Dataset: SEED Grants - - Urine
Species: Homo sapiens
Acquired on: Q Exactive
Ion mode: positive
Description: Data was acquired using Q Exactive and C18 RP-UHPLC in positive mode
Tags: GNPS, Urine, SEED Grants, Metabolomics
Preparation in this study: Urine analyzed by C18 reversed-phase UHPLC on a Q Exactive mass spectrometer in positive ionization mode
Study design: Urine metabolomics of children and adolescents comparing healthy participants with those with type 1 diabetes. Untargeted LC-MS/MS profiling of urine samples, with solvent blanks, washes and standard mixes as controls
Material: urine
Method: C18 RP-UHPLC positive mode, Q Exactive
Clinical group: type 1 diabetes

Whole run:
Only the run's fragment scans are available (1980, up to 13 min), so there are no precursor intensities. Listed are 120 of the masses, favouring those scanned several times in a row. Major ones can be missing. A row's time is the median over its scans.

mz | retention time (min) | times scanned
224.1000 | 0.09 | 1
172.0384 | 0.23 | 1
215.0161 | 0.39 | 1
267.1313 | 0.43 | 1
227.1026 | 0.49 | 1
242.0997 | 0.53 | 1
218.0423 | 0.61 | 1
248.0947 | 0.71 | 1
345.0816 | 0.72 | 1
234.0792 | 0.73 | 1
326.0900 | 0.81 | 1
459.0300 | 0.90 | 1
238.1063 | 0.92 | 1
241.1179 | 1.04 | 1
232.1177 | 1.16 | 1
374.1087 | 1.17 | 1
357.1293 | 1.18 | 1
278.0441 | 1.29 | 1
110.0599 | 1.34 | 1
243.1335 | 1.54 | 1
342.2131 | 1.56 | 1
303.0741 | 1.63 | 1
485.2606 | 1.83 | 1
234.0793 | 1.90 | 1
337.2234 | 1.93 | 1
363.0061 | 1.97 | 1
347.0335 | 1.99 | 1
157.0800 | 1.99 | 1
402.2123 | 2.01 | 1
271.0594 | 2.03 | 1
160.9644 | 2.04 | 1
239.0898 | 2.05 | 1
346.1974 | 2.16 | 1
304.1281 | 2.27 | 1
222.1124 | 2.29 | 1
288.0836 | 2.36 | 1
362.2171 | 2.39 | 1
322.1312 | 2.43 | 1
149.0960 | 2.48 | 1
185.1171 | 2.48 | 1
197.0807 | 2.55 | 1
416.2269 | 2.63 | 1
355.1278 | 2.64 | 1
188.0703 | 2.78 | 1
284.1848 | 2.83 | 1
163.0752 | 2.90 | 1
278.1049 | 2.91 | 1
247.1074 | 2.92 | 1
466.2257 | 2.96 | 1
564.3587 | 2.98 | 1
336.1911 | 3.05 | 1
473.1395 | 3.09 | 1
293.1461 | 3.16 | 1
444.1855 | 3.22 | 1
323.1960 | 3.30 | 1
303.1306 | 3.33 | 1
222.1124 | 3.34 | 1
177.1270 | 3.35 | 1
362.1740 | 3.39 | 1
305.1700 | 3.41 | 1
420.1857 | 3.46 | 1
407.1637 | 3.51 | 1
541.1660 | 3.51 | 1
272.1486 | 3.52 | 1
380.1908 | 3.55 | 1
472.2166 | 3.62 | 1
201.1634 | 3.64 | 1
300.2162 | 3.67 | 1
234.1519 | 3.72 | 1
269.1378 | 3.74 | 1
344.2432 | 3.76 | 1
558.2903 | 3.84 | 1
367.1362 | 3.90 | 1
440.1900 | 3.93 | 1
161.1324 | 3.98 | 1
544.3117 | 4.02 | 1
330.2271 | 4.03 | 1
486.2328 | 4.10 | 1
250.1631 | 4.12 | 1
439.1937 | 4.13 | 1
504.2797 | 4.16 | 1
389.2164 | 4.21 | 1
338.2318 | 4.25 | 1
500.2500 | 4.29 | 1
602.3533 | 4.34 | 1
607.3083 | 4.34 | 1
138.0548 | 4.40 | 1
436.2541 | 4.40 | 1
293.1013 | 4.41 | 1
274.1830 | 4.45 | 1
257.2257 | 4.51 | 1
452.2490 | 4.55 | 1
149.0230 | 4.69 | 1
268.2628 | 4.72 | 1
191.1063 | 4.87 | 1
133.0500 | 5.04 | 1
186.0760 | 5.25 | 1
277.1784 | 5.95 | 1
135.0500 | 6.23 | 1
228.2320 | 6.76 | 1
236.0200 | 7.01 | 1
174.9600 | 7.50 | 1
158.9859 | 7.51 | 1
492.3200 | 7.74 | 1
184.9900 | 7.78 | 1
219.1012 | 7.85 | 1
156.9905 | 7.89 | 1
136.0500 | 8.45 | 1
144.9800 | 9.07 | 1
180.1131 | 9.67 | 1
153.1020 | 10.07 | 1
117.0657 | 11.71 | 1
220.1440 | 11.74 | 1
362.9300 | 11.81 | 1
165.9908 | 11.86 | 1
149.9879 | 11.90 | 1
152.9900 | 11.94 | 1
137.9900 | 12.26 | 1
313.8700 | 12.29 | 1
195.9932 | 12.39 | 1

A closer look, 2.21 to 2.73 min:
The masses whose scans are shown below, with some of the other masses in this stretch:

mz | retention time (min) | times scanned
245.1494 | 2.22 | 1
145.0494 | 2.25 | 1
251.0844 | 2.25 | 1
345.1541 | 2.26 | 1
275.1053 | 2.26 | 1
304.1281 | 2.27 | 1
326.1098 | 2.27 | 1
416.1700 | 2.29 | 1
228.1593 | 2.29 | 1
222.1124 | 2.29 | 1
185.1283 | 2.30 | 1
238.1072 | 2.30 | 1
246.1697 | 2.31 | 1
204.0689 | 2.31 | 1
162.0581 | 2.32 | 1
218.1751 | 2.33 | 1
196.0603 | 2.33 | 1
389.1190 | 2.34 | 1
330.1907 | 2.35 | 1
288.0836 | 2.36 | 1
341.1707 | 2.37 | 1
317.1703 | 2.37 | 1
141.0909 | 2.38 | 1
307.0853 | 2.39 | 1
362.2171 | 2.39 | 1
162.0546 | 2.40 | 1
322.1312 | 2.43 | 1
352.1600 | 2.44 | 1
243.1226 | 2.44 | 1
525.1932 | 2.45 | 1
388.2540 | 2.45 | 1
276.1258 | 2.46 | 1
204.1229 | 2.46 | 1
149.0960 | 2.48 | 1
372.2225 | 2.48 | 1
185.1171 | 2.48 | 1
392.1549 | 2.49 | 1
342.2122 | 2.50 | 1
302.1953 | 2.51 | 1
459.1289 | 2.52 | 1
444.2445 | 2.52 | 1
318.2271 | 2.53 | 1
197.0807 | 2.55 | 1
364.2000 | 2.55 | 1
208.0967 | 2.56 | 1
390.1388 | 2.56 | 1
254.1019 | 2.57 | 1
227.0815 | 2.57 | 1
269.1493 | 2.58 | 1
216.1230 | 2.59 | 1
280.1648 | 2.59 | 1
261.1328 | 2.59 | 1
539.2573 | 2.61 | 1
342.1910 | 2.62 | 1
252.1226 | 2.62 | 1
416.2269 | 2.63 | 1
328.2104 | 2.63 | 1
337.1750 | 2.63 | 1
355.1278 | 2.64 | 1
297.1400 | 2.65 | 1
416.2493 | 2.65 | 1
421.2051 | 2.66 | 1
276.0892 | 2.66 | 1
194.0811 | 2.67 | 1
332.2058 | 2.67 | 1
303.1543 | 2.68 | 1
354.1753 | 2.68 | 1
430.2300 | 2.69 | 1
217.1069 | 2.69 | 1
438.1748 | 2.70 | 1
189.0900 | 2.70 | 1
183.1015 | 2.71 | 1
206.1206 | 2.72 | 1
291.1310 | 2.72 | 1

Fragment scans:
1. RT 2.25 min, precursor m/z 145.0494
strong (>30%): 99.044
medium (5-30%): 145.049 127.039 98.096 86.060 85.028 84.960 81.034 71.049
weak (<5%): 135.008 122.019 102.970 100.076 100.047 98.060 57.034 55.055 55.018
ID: The ion is C6H9O4+.
Peak formulas, by exact mass: 71.049 = C4H7O+; 81.034 = C5H5O+; 85.028 = C4H5O2+; 99.044 = C5H7O2+; 127.039 = C6H7O3+; 145.049 = precursor

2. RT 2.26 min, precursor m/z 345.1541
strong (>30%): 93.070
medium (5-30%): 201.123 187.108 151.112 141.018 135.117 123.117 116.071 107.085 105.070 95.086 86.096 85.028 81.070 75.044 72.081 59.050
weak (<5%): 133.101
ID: By mass alone: 151.112 C10H15O+, 141.018 C6H5O4+, 135.117 C10H15+, 123.117 C9H15+, 116.071 C5H10NO2+, 107.085 C8H11+, 105.070 C8H9+, 95.086 C7H11+, 93.070 C7H9+, 86.096 C5H12N+, 85.028 C4H5O2+, 81.070 C6H9+, 75.044 C3H7O2+, 72.081 C4H10N+, 59.050 C3H7O+. Possible markers: 86.096 (leucine or isoleucine immonium).

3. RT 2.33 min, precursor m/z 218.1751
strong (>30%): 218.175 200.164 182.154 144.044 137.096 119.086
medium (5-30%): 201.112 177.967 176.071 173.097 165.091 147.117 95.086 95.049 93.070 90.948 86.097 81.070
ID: C11H24NO3+; most likely C11H23NO3 as [M+H]+. No structure assigned.
Possible structures for C11H23NO3 [M+H]+ (probability): 11-amino-10-hydroxyundecanoic acid, NCC(O)CCCCCCCCC(=O)O 0.15; 11-amino-6-hydroxyundecanoic acid, NCCCCCC(O)CCCCC(=O)O 0.07; none of these 0.78
Peak formulas, by exact mass: 81.070 = C6H9+; 86.097 = C5H12N+; 93.070 = C7H9+; 95.049 = C6H7O+; 95.086 = C7H11+; 119.086 = C9H11+; 137.096 = C9H13O+; 147.117 = C11H15+; 182.154 = C11H20NO+; 200.164 = C11H22NO2+; 218.175 = precursor

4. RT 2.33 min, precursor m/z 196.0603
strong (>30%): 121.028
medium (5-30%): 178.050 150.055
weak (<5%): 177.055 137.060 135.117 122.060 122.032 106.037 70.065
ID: The ion is C9H10NO4+. This scan alone may not settle the call.
Peak formulas, by exact mass: 121.028 = C7H5O2+; 150.055 = C8H8NO2+; 178.050 = C9H8NO3+

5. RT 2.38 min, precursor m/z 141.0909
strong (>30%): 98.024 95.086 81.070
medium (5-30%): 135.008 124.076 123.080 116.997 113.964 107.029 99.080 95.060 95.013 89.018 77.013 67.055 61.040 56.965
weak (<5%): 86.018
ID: C8H13O2+; most likely C8H12O2 as [M+H]+. No structure assigned. Some main peaks are unassigned, so the spectrum may be mixed.

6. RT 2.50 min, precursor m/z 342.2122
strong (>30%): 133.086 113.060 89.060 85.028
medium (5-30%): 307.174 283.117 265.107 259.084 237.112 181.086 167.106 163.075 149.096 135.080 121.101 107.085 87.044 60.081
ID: C14H32NO8+; most likely C14H28O8 as [M+NH4]+. No structure assigned. Class: Organooxygen compounds.
Peak formulas, by exact mass: 85.028 = C4H5O2+; 87.044 = C4H7O2+; 89.060 = C4H9O2+; 107.085 = C8H11+; 113.060 = C6H9O2+; 121.101 = C9H13+; 133.086 = C6H13O3+; 135.080 = C9H11O+; 149.096 = C10H13O+; 163.075 = C10H11O2+; 167.106 = C10H15O2+; 181.086 = C10H13O3+; 307.174 = C14H27O7+

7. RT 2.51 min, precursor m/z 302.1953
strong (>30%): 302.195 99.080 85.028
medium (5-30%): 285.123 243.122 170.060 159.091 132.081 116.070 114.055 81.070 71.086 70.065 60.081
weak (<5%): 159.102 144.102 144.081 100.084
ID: C15H28NO5+; most likely C15H27NO5 as [M+H]+. No structure assigned.
Possible structures for C15H27NO5 [M+H]+ (probability): CC1CCCC(CC(=O)OC(CC(=O)[O-])C[N+](C)(C)C)O1 (in silico) 0.12; CCC1CCC(CC(=O)OC(CC(=O)[O-])C[N+](C)(C)C)O1 (in silico) 0.03; none of these 0.85
Peak formulas, by exact mass: 60.081 = C3H10N+; 70.065 = C4H8N+; 71.086 = C5H11+; 81.070 = C6H9+; 85.028 = C4H5O2+; 99.080 = C6H11O+; 114.055 = C5H8NO2+; 116.070 = C5H10NO2+; 132.081 = C9H10N+; 144.102 = C7H14NO2+; 159.102 = C8H15O3+; 243.122 = C12H19O5+; 302.195 = precursor

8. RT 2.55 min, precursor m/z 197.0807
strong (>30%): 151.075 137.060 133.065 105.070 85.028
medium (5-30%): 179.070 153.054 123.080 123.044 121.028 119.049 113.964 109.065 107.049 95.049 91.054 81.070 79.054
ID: The ion is C10H13O4+.
Peak formulas, by exact mass: 79.054 = C6H7+; 81.070 = C6H9+; 85.028 = C4H5O2+; 91.054 = C7H7+; 95.049 = C6H7O+; 105.070 = C8H9+; 107.049 = C7H7O+; 109.065 = C7H9O+; 119.049 = C8H7O+; 121.028 = C7H5O2+; 123.044 = C7H7O2+; 123.080 = C8H11O+; 133.065 = C9H9O+; 137.060 = C8H9O2+; 151.075 = C9H11O2+; 153.054 = C8H9O3+; 179.070 = C10H11O3+

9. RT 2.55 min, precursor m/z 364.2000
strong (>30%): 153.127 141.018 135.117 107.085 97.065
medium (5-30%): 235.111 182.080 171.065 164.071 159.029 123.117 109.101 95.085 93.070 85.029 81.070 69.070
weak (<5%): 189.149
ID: By mass alone: 171.065 C8H11O4+, 159.029 C6H7O5+, 153.127 C10H17O+, 141.018 C6H5O4+, 135.117 C10H15+, 123.117 C9H15+, 109.101 C8H13+, 107.085 C8H11+, 97.065 C6H9O+, 95.085 C7H11+, 93.070 C7H9+, 85.029 C4H5O2+, 81.070 C6H9+, 69.070 C5H9+.

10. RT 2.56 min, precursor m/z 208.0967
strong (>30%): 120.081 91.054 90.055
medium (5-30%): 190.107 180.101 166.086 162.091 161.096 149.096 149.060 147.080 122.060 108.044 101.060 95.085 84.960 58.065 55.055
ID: C11H14NO3+; most likely C11H13NO3 as [M+H]+. No structure assigned.
Possible structures for C11H13NO3 [M+H]+ (probability): phenylacetylalanine, CC(NC(=O)Cc1ccccc1)C(=O)O 0.10; Phenylacetylglycine methyl ester, COC(=O)CNC(=O)Cc1ccccc1 0.03; none of these 0.87
Peak formulas, by exact mass: 55.055 = C4H7+; 58.065 = C3H8N+; 90.055 = C3H8NO2+; 91.054 = C7H7+; 95.085 = C7H11+; 101.060 = C5H9O2+; 108.044 = C6H6NO+; 120.081 = C8H10N+; 122.060 = C7H8NO+; 147.080 = C10H11O+; 149.060 = C9H9O2+; 149.096 = C10H13O+; 162.091 = C10H12NO+; 166.086 = C9H12NO2+; 180.101 = C10H14NO2+

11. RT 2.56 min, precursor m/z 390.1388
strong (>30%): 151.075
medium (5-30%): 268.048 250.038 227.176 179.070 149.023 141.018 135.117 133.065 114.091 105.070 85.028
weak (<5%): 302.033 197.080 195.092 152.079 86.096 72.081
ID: C16H24NO10+; most likely C16H20O10 as [M+NH4]+. No structure assigned. Class: Organooxygen compounds.
Peak formulas, by exact mass: 85.028 = C4H5O2+; 105.070 = C8H9+; 133.065 = C9H9O+; 135.117 = C10H15+; 141.018 = C6H5O4+; 149.023 = C8H5O3+; 151.075 = C9H11O2+; 179.070 = C10H11O3+; 197.080 = C10H13O4+

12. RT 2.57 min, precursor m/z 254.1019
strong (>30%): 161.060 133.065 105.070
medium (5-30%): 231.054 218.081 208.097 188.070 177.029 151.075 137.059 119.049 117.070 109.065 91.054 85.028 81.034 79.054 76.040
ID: C12H16NO5+; most likely C12H15NO5 as [M+H]+. No structure assigned.
Peak formulas, by exact mass: 76.040 = C2H6NO2+; 79.054 = C6H7+; 81.034 = C5H5O+; 85.028 = C4H5O2+; 91.054 = C7H7+; 105.070 = C8H9+; 109.065 = C7H9O+; 117.070 = C9H9+; 119.049 = C8H7O+; 133.065 = C9H9O+; 137.059 = C8H9O2+; 151.075 = C9H11O2+; 161.060 = C10H9O2+; 188.070 = C11H10NO2+; 208.097 = C11H14NO3+; 218.081 = C12H12NO3+

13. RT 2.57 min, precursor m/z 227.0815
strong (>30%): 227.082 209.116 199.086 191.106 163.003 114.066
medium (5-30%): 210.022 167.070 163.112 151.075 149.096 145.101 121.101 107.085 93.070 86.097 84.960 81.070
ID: Best ion formula, uncertain: C13H11N2O2+. This scan alone may not settle the call.

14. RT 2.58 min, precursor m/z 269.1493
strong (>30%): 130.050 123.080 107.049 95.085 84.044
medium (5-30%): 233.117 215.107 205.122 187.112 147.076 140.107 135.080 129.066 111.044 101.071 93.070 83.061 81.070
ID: C13H21N2O4+; most likely C13H20N2O4 as [M+H]+. No structure assigned. Class: Carboxylic acids and derivatives.
Peak formulas, by exact mass: 81.070 = C6H9+; 83.061 = C4H7N2+; 84.044 = C4H6NO+; 93.070 = C7H9+; 95.085 = C7H11+; 101.071 = C4H9N2O+; 107.049 = C7H7O+; 111.044 = C6H7O2+; 123.080 = C8H11O+; 129.066 = C5H9N2O2+; 130.050 = C5H8NO3+; 135.080 = C9H11O+; 140.107 = C8H14NO+; 147.076 = C5H11N2O3+

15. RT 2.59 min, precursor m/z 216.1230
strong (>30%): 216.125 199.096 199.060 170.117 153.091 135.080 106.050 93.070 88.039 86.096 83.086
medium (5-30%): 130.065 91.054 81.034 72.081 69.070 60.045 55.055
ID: C10H18NO4+; most likely C10H17NO4 as [M+H]+. No structure assigned. Class: Carboxylic acids and derivatives.
Peak formulas, by exact mass: 55.055 = C4H7+; 60.045 = C2H6NO+; 69.070 = C5H9+; 72.081 = C4H10N+; 81.034 = C5H5O+; 83.086 = C6H11+; 86.096 = C5H12N+; 88.039 = C3H6NO2+; 91.054 = C7H7+; 93.070 = C7H9+; 106.050 = C3H8NO3+; 130.065 = C9H8N+; 135.080 = C9H11O+; 153.091 = C9H13O2+; 170.117 = C9H16NO2+; 199.096 = C10H15O4+; 216.125 = precursor

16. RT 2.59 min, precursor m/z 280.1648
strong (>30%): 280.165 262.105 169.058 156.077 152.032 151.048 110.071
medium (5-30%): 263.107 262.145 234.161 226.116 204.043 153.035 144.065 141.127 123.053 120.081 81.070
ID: C14H22N3O3+; most likely C14H21N3O3 as [M+H]+. No structure assigned.

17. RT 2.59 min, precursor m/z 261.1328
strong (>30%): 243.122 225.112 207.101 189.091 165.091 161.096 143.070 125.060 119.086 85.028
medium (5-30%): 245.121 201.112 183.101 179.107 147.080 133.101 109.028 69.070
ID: C12H21O6+; most likely C12H20O6 as [M+H]+. No structure assigned.
Peak formulas, by exact mass: 69.070 = C5H9+; 85.028 = C4H5O2+; 109.028 = C6H5O2+; 119.086 = C9H11+; 125.060 = C7H9O2+; 133.101 = C10H13+; 143.070 = C7H11O3+; 147.080 = C10H11O+; 161.096 = C11H13O+; 165.091 = C10H13O2+; 179.107 = C11H15O2+; 183.101 = C10H15O3+; 189.091 = C12H13O2+; 201.112 = C10H17O4+; 207.101 = C12H15O3+; 225.112 = C12H17O4+; 243.122 = C12H19O5+

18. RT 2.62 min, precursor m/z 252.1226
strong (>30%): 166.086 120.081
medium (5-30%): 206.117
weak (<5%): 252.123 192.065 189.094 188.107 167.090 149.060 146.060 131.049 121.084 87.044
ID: Elutes with scan 14, and the two masses fit one molecule, C13H20N2O4, as [M+H]+ there and [M+H-NH3]+ here. That would make the ion C13H18NO4+.
Peak formulas, by exact mass: 87.044 = C4H7O2+; 120.081 = C8H10N+; 166.086 = C9H12NO2+; 206.117 = C12H16NO2+; 252.123 = precursor

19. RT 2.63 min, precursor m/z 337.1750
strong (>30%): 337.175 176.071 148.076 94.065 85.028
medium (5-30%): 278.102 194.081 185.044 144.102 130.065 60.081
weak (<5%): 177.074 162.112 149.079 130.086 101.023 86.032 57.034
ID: C17H25N2O5+; most likely C17H24N2O5 as [M+H]+. No structure assigned.
Possible structures for C17H24N2O5 [M+H]+ (probability): C[N+](C)(C)CC(CC(=O)[O-])OC(=O)CCC(=O)Nc1ccccc1 (in silico) 0.22; none of these 0.78
Peak formulas, by exact mass: 60.081 = C3H10N+; 85.028 = C4H5O2+; 94.065 = C6H8N+; 130.065 = C9H8N+; 144.102 = C7H14NO2+; 148.076 = C9H10NO+; 176.071 = C10H10NO2+; 185.044 = C8H9O5+; 194.081 = C10H12NO3+; 278.102 = C14H16NO5+; 337.175 = precursor

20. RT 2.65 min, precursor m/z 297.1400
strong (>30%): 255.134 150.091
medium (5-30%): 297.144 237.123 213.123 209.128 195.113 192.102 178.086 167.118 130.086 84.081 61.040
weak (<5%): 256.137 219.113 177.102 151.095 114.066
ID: By mass alone: 167.118 C9H15N2O+, 130.086 C6H12NO2+, 84.081 C5H10N+.

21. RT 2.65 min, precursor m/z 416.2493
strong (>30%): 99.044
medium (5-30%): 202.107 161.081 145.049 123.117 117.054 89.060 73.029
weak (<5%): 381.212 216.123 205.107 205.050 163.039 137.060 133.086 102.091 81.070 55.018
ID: The ion is C17H38NO10+.
Peak formulas, by exact mass: 73.029 = C3H5O2+; 89.060 = C4H9O2+; 99.044 = C5H7O2+; 117.054 = C5H9O3+; 123.117 = C9H15+; 133.086 = C6H13O3+; 145.049 = C6H9O4+; 161.081 = C7H13O4+; 202.107 = C9H16NO4+

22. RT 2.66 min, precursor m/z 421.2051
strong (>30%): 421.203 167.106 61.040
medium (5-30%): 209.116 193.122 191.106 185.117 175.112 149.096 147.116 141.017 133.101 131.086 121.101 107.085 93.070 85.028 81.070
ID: By mass alone: 149.096 C10H13O+, 147.116 C11H15+, 133.101 C10H13+, 131.086 C10H11+, 121.101 C9H13+, 107.085 C8H11+, 93.070 C7H9+, 85.028 C4H5O2+, 81.070 C6H9+.

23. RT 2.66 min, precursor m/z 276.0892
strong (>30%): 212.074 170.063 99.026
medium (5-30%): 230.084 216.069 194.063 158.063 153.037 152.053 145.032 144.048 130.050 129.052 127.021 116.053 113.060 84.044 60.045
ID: C11H18NO5S+; most likely C11H17NO5S as [M+H]+. No structure assigned. Class: Carboxylic acids and derivatives.
Peak formulas, by exact mass: 60.045 = C2H6NO+; 84.044 = C4H6NO+; 99.026 = C5H7S+; 113.060 = C6H9O2+; 116.053 = C5H10NS+; 127.021 = C6H7OS+; 130.050 = C5H8NO3+; 144.048 = C6H10NOS+; 145.032 = C6H9O2S+; 152.053 = C8H10NS+; 153.037 = C8H9OS+; 158.063 = C7H12NOS+; 170.063 = C8H12NOS+; 194.063 = C10H12NOS+; 212.074 = C10H14NO2S+; 216.069 = C9H14NO3S+; 230.084 = C10H16NO3S+

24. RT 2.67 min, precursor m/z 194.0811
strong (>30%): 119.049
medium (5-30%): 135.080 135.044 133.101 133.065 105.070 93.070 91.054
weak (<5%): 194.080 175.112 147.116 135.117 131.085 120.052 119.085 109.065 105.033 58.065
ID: The ion is C10H12NO3+.
Peak formulas, by exact mass: 58.065 = C3H8N+; 91.054 = C7H7+; 93.070 = C7H9+; 105.033 = C7H5O+; 105.070 = C8H9+; 109.065 = C7H9O+; 119.049 = C8H7O+; 133.065 = C9H9O+; 135.044 = C8H7O2+; 135.080 = C9H11O+; 194.080 = precursor

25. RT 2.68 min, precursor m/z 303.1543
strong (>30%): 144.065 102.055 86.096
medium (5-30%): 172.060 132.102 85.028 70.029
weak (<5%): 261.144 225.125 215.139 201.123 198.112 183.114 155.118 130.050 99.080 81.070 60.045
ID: C13H23N2O6+; most likely C13H22N2O6 as [M+H]+. No structure assigned. Class: Carboxylic acids and derivatives.
Peak formulas, by exact mass: 60.045 = C2H6NO+; 70.029 = C3H4NO+; 85.028 = C4H5O2+; 86.096 = C5H12N+; 102.055 = C4H8NO2+; 132.102 = C6H14NO2+; 144.065 = C6H10NO3+; 172.060 = C7H10NO4+; 201.123 = C9H17N2O3+; 261.144 = C11H21N2O5+

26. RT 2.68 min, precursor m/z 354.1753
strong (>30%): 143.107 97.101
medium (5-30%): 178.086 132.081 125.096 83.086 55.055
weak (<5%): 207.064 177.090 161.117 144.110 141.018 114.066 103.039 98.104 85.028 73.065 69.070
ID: C14H28NO9+; most likely C14H24O9 as [M+NH4]+. No structure assigned.
Peak formulas, by exact mass: 55.055 = C4H7+; 83.086 = C6H11+; 97.101 = C7H13+; 125.096 = C8H13O+; 143.107 = C8H15O2+; 178.086 = C10H12NO2+

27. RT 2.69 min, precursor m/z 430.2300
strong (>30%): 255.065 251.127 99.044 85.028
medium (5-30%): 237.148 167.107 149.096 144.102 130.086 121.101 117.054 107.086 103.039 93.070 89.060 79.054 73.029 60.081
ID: By mass alone: 149.096 C10H13O+, 144.102 C7H14NO2+, 130.086 C6H12NO2+, 121.101 C9H13+, 117.054 C5H9O3+, 107.086 C8H11+, 103.039 C4H7O3+, 99.044 C5H7O2+, 93.070 C7H9+, 89.060 C4H9O2+, 85.028 C4H5O2+, 79.054 C6H7+, 73.029 C3H5O2+, 60.081 C3H10N+. Possible markers: 85.028 (the acylcarnitine marker).

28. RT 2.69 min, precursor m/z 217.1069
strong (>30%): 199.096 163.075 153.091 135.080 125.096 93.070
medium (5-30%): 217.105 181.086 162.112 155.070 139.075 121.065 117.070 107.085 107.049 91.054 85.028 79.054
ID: C10H17O5+; most likely C10H16O5 as [M+H]+. No structure assigned.
Peak formulas, by exact mass: 79.054 = C6H7+; 85.028 = C4H5O2+; 91.054 = C7H7+; 93.070 = C7H9+; 107.049 = C7H7O+; 107.085 = C8H11+; 117.070 = C9H9+; 121.065 = C8H9O+; 125.096 = C8H13O+; 135.080 = C9H11O+; 139.075 = C8H11O2+; 153.091 = C9H13O2+; 155.070 = C8H11O3+; 163.075 = C10H11O2+; 181.086 = C10H13O3+; 199.096 = C10H15O4+; 217.105 = precursor

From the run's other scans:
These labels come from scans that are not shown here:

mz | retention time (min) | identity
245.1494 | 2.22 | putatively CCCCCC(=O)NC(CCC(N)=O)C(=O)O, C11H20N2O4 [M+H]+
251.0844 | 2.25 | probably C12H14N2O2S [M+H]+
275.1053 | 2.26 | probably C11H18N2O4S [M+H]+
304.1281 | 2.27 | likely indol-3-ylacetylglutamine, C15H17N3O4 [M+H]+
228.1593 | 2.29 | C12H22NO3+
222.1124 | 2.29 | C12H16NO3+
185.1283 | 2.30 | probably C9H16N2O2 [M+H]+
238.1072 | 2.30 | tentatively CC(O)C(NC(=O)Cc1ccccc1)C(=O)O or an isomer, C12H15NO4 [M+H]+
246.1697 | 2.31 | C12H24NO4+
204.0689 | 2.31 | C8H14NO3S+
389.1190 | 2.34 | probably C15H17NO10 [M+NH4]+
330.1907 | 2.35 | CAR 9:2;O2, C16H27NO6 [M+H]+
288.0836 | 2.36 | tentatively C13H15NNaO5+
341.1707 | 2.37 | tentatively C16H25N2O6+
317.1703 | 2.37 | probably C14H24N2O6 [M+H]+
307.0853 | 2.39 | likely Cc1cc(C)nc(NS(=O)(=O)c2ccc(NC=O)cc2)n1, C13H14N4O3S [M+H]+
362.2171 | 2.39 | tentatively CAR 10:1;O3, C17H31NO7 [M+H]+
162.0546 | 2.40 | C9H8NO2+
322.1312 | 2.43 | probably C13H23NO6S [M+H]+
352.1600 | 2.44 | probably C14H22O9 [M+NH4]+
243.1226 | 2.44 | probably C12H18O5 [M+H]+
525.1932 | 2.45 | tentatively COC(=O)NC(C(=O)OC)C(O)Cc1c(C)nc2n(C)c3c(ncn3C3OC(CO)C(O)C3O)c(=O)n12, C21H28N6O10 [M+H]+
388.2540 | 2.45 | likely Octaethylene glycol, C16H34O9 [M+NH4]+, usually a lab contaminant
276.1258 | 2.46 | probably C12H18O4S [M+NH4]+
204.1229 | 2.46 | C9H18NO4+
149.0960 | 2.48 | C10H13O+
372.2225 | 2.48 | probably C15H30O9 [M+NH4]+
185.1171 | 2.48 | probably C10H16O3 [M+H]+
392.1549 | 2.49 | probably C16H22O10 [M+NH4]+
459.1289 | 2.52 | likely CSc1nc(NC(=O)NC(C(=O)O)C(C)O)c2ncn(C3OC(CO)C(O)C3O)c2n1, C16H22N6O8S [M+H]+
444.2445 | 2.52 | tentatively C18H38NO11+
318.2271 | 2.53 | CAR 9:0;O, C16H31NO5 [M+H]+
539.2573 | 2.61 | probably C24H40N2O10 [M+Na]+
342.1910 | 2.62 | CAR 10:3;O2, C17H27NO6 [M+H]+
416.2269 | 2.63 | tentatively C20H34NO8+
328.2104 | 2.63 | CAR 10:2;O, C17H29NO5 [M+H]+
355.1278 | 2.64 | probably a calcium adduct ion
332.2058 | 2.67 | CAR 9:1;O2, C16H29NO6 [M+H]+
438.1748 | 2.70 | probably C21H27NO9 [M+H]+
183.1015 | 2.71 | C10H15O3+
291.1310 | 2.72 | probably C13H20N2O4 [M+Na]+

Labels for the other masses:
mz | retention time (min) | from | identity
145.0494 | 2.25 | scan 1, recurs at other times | C6H9O4+ (perhaps background, or a peak's tail)
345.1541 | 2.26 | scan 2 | unknown
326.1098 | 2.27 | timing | probably [M+Na]+ of the molecule that gives 304.1281 (likely indol-3-ylacetylglutamine)
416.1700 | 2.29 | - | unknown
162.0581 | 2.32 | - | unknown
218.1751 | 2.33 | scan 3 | probably C11H23NO3 [M+H]+
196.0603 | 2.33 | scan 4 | probably C9H10NO4+
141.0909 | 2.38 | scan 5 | probably C8H12O2 [M+H]+ (the spectrum may be mixed)
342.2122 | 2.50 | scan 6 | probably C14H28O8 [M+NH4]+
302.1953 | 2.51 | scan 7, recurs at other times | probably C15H27NO5 [M+H]+ (perhaps background, or a peak's tail)
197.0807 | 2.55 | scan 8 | C10H13O4+
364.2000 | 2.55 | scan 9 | unknown
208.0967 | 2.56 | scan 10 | probably C11H13NO3 [M+H]+
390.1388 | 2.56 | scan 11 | probably C16H20O10 [M+NH4]+
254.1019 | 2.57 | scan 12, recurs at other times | probably C12H15NO5 [M+H]+ (perhaps background, or a peak's tail)
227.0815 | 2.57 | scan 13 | tentatively C13H11N2O2+
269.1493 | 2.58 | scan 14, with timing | probably [M+NH4]+ of the molecule that gives 252.1226 (C13H17NO4)
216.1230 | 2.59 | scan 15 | probably C10H17NO4 [M+H]+
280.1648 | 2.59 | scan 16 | probably C14H21N3O3 [M+H]+
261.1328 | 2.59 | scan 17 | probably C12H20O6 [M+H]+
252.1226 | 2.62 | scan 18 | probably C13H17NO4 [M+H]+
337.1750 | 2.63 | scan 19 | probably C17H24N2O5 [M+H]+
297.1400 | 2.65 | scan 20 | unknown
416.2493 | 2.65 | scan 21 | C17H38NO10+
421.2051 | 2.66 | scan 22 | unknown
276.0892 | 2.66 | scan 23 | probably C11H17NO5S [M+H]+
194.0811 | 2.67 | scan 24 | C10H12NO3+
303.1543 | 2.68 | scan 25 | probably C13H22N2O6 [M+H]+
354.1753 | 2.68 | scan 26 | probably C14H24O9 [M+NH4]+
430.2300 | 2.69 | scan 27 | unknown
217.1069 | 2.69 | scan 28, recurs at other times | probably C10H16O5 [M+H]+ (perhaps background, or a peak's tail)
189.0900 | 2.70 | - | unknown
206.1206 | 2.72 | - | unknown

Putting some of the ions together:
- At 2.27 min, 2 masses probably come from one molecule, likely indol-3-ylacetylglutamine (C15H17N3O4): 304.1281 [M+H]+ and 326.1098 [M+Na]+.
- At 2.62 min, 2 masses probably come from one molecule, C13H17NO4: 252.1226 [M+H]+ and 269.1493 [M+NH4]+.